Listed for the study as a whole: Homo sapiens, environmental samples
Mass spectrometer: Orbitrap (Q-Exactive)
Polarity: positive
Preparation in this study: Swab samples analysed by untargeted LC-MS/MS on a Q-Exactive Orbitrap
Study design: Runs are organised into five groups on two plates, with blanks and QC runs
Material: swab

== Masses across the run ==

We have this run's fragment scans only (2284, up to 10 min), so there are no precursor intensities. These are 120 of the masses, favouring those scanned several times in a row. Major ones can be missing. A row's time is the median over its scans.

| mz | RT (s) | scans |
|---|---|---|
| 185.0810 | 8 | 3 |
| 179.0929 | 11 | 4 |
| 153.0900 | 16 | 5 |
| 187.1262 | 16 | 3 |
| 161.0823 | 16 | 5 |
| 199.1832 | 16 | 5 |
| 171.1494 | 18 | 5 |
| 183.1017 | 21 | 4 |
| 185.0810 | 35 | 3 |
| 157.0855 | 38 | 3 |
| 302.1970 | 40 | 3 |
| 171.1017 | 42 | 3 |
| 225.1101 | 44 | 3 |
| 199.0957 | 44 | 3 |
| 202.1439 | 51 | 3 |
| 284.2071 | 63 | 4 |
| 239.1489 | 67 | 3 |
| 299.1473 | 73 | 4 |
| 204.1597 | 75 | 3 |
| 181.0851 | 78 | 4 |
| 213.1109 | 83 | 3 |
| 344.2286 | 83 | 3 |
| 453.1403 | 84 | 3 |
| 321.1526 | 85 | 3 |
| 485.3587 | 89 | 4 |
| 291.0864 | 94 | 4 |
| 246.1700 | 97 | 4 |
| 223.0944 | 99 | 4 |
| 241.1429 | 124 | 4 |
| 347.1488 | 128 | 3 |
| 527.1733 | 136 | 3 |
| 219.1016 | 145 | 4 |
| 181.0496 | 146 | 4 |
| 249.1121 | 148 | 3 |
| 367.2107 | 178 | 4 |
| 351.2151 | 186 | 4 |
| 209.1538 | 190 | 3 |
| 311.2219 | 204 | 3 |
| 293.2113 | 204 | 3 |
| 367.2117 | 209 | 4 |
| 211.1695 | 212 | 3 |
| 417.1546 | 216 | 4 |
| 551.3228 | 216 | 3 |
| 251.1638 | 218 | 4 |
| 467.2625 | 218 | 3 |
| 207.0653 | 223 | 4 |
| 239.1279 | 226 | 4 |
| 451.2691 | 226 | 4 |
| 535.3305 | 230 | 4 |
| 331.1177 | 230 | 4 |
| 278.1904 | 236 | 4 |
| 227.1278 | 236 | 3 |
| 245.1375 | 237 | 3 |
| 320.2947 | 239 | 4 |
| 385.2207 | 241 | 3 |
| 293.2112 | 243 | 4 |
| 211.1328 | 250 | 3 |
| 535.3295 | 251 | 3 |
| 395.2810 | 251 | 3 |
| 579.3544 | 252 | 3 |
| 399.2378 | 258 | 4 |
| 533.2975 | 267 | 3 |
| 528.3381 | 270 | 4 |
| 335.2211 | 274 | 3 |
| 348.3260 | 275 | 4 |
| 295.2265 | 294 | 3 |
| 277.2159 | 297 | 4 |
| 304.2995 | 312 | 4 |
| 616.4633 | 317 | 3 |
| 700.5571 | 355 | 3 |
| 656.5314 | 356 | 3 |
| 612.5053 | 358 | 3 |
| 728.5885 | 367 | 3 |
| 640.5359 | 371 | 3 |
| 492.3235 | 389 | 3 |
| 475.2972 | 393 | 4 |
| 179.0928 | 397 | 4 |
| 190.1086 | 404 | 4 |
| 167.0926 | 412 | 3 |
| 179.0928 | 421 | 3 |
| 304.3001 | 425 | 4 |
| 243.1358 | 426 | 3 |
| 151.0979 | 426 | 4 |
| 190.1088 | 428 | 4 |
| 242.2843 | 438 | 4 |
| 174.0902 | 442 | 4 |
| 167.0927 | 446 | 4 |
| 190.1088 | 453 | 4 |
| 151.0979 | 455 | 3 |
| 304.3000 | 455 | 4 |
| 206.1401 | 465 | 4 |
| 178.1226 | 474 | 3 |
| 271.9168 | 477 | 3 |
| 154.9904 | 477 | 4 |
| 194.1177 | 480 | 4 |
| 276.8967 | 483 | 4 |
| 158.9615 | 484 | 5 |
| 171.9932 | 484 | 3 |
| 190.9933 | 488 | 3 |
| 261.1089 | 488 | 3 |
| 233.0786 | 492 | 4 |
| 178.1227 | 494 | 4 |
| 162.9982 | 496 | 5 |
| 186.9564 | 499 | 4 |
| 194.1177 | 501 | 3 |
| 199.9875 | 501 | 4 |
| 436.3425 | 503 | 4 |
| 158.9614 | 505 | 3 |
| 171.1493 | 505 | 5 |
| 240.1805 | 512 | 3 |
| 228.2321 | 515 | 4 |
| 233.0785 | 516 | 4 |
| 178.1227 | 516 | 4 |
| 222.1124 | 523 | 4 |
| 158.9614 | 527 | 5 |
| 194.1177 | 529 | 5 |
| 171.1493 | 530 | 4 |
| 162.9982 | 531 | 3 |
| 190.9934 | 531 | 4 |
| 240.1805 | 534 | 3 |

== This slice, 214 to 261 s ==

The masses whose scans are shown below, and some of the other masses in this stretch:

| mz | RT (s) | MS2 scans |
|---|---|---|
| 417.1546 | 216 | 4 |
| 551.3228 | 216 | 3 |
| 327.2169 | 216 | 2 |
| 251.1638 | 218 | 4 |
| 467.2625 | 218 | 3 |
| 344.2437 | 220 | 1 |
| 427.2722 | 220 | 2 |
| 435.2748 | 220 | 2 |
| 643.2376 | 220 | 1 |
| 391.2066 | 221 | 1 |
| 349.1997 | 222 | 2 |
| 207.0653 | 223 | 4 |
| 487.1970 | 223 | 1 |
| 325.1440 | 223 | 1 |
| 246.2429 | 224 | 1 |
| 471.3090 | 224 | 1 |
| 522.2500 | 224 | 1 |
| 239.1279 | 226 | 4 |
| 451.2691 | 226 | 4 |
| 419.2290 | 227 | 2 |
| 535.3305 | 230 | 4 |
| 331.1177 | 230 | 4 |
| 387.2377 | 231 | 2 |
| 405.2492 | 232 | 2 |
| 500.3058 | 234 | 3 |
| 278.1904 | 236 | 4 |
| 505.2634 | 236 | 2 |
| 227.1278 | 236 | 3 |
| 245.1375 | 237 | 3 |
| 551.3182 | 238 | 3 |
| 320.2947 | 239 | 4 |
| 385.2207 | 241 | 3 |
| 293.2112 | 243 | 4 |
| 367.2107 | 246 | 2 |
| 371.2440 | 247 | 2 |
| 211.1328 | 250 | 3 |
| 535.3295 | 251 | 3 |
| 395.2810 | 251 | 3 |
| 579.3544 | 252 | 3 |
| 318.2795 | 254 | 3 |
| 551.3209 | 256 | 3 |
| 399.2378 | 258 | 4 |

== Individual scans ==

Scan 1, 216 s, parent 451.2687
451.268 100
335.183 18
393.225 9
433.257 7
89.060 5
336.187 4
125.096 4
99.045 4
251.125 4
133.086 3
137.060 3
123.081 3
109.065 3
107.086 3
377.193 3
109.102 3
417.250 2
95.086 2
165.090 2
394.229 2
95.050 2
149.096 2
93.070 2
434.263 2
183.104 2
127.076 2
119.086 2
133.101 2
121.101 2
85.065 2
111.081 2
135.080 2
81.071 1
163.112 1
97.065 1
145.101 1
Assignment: Losses from the precursor: H2O to 433.257. Small ions: 109.102 C8H13+, 109.065 C7H9O+, 107.086 C8H11+, 99.045 C5H7O2+, 89.060 C4H9O2+. Candidate ion formulas, none certain: C23H40NaO7+ 0.29.

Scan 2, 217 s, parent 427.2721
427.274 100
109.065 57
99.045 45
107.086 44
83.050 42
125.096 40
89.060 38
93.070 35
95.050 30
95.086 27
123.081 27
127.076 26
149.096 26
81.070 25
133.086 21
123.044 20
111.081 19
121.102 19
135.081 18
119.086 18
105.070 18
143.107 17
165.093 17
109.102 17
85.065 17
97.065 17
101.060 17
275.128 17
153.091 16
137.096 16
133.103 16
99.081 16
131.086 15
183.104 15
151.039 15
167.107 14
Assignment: Small ions: 125.096 C8H13O+, 109.065 C7H9O+, 107.086 C8H11+, 99.045 C5H7O2+, 83.050 C5H7O+.

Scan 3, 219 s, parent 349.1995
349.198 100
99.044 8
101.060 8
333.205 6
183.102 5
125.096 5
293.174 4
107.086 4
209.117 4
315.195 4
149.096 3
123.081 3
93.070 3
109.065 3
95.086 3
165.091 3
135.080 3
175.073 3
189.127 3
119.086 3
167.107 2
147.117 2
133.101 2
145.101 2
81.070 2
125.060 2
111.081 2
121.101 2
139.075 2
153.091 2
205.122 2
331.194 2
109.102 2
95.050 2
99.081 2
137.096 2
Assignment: Small ions: 109.065 C7H9O+, 107.086 C8H11+, 101.060 C5H9O2+, 99.044 C5H7O2+, 93.070 C7H9+. Candidate ion formulas, none certain: C20H29O5+ 0.34.

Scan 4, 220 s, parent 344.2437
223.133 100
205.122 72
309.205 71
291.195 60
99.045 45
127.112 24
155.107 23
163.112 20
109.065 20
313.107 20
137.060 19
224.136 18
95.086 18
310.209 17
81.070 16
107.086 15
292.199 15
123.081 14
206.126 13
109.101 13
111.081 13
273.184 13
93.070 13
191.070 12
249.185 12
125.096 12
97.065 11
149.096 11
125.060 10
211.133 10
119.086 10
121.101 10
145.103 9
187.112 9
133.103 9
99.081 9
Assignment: Losses from the precursor: H2O + NH3 to 309.205. Assigned ions: 309.205 C18H29O4+, 291.195 C18H27O3+. C18H34NO5+; most likely C18H30O5 as [M+NH4]+. No structure assigned. (p = 0.91)

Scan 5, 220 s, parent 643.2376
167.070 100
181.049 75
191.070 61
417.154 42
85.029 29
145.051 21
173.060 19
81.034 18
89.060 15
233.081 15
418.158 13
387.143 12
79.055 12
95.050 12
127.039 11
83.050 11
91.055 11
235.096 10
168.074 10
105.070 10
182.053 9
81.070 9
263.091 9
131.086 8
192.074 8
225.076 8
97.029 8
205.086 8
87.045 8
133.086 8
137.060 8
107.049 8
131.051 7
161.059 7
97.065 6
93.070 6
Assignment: C33H39O13+; most likely C33H38O13 as [M+H]+. No structure assigned. (p = 0.88)

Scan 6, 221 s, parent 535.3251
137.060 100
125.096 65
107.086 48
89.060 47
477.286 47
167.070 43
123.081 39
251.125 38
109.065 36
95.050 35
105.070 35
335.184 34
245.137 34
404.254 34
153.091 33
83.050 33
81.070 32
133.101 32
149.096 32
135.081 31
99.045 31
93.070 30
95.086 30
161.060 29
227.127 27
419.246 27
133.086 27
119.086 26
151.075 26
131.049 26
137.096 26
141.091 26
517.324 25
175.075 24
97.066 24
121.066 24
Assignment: Best ion formula, uncertain: C30H47O8+. This scan alone may not settle the call. (p = 0.62)

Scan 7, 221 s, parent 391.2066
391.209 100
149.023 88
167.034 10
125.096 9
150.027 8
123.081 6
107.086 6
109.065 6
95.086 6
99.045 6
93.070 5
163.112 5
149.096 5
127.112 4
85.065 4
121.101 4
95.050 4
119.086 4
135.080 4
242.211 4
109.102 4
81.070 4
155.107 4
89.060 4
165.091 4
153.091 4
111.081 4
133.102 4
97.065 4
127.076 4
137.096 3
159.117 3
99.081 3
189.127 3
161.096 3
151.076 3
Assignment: Small ions: 109.065 C7H9O+, 107.086 C8H11+, 99.045 C5H7O2+, 95.086 C7H11+, 93.070 C7H9+.

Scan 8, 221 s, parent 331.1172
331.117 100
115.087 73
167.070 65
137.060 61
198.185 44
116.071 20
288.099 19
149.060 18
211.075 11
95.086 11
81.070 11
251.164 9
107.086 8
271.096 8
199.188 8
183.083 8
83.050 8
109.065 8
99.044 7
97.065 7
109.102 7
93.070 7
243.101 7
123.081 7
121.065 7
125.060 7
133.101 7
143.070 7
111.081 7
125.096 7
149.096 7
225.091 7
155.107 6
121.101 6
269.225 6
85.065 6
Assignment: Losses from the precursor: C2H4O2 to 271.096. Fragment formulas: 211.075 C14H11O2+, 167.070 C9H11O3+, 149.060 C9H9O2+, 137.060 C8H9O2+, 95.086 C7H11+, 81.070 C6H9+. The ion is C18H19O6+. (p = 0.97)

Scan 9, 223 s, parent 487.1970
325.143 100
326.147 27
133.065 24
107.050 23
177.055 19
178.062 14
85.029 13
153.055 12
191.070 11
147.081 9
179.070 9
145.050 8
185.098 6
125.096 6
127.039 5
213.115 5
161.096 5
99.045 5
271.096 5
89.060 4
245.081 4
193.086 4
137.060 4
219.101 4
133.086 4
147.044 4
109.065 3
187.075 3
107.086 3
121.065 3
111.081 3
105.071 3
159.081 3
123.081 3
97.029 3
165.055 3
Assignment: Losses from the precursor: C6H10O5 to 325.143. Best ion formula, uncertain: C26H31O9+. This scan alone may not settle the call. (p = 0.73)

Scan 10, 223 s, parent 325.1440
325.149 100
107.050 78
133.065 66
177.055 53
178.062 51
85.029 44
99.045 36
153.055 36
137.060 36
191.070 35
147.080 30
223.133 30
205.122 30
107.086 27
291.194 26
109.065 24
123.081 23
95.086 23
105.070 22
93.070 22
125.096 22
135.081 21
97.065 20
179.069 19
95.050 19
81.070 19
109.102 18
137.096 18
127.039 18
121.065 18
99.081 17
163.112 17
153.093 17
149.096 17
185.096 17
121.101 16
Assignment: Small ions: 109.065 C7H9O+, 107.086 C8H11+, 107.050 C7H7O+, 99.045 C5H7O2+, 85.029 C4H5O2+. Candidate ion formulas, none certain: C20H21O4+ 0.82.

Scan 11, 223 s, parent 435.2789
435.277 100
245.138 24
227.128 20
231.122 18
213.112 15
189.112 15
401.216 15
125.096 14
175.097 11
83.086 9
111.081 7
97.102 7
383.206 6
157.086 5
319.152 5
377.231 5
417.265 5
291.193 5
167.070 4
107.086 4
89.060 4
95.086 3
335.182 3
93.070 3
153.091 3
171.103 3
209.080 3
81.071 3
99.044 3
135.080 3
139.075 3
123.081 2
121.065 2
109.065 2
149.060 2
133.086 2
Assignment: Small ions: 111.081 C7H11O+, 107.086 C8H11+, 97.102 C7H13+, 89.060 C4H9O2+, 83.086 C6H11+. Candidate ion formulas, none certain: C22H43O6S+ 0.11.

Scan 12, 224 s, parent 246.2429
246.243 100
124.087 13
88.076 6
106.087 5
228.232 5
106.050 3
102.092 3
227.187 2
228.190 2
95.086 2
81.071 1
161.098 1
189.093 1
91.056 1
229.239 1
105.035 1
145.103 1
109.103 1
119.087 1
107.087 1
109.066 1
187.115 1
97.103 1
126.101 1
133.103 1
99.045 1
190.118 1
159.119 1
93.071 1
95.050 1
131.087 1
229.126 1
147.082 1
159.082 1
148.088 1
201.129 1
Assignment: Losses from the precursor: H2O to 228.232. Peaks explained: 228.232 C14H30NO+, 95.086 C7H11+. The ion is C14H32NO2+.

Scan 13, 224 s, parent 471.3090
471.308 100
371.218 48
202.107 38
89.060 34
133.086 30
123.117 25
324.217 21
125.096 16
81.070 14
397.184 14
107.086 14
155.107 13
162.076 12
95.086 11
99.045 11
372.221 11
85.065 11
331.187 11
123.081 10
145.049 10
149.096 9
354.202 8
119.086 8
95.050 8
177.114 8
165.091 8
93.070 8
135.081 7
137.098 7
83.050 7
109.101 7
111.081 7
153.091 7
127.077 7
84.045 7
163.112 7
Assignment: Best ion formula, uncertain: C24H43N2O7+. This scan alone may not settle the call. (p = 0.66)

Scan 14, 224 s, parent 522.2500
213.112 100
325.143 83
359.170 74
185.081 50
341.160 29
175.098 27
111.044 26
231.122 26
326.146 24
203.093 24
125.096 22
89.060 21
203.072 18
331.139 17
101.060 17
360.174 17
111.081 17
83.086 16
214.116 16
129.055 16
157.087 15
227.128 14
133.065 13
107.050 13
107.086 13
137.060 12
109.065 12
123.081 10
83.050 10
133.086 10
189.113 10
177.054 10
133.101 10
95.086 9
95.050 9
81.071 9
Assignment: Small ions: 111.081 C7H11O+, 111.044 C6H7O2+, 101.060 C5H9O2+, 89.060 C4H9O2+, 83.086 C6H11+.

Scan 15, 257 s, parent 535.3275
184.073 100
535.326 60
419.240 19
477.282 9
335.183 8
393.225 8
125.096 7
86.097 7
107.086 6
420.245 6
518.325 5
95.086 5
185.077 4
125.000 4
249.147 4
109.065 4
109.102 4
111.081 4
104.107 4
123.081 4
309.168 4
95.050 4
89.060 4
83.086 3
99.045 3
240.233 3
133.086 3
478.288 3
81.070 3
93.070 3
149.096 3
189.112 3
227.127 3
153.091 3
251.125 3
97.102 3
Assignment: Small ions: 107.086 C8H11+, 86.097 C5H12N+.

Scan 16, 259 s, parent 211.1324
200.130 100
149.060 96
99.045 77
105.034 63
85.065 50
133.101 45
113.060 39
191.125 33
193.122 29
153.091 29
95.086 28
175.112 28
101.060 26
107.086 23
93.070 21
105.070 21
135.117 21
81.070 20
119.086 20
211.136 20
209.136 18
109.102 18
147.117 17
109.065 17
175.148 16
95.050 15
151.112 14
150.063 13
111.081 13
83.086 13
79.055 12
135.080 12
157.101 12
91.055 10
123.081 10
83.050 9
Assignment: Losses from the precursor: H2O to 193.122, 2 H2O to 175.112, C2H4O2 to 151.112, CH2O2 + H2O to 147.117. C12H19O3+; most likely C12H18O3 as [M+H]+. No structure assigned. (p = 1.00).
Chance of each structure for C12H18O3 [M+H]+:
- 13% Jasmonic acid, CCC=CCC1C(=O)CCC1CC(=O)O
- 4% Graphostromabisabol B, CC1=CCC(=C(C)CCC(=O)O)CC1O
- 83% not listed

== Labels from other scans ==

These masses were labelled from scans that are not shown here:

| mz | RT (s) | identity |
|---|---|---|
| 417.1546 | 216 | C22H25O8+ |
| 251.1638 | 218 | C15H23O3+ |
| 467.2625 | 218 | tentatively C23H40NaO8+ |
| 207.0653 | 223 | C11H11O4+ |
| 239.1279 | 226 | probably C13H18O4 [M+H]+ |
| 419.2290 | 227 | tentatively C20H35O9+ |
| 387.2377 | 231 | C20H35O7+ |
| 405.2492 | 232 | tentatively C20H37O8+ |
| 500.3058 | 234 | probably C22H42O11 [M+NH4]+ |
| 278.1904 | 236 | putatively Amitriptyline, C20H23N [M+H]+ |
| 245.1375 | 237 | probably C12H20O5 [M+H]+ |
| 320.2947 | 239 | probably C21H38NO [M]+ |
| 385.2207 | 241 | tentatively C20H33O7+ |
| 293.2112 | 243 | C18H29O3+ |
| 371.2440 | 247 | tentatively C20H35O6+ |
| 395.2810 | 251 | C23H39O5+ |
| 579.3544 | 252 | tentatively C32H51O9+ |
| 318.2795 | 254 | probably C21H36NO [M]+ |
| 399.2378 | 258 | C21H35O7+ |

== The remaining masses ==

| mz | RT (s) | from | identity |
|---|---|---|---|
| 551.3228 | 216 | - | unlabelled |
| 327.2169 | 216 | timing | probably [M+H]+ of the molecule that gives 344.2437 (C18H30O5) |
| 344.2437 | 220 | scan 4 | probably C18H30O5 [M+NH4]+ |
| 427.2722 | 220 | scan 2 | unlabelled |
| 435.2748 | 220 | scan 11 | unlabelled |
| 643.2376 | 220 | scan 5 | probably C33H38O13 [M+H]+ |
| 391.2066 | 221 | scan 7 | unlabelled |
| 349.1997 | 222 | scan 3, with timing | probably [M+Na]+ of the molecule that gives 344.2437 (C18H30O5) |
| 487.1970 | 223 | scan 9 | tentatively C26H31O9+ |
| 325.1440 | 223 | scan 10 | unlabelled |
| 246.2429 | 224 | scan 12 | probably C14H32NO2+ |
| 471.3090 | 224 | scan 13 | tentatively C24H43N2O7+ |
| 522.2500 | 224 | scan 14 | unlabelled |
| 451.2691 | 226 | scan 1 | unlabelled |
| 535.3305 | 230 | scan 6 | tentatively C30H47O8+ |
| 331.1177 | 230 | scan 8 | C18H19O6+ |
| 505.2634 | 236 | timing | probably [M+Na]+ of the molecule that gives 500.3058 (C22H42O11) |
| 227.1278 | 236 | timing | probably [M+H-H2O]+ of the molecule that gives 245.1375 (C12H20O5) |
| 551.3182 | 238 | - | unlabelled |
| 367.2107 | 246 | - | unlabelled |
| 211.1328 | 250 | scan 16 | probably C12H18O3 [M+H]+ |
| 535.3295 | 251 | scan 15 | unlabelled |
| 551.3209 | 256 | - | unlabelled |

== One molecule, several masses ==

- At 220 s, 3 masses probably come from one molecule, C18H30O5: 344.2437 [M+NH4]+, 327.2169 [M+H]+ and 349.1997 [M+Na]+.
- At 234 s, 2 masses probably come from one molecule, C22H42O11: 500.3058 [M+NH4]+ and 505.2634 [M+Na]+.
- At 237 s, 2 masses probably come from one molecule, C12H20O5: 245.1375 [M+H]+ and 227.1278 [M+H-H2O]+.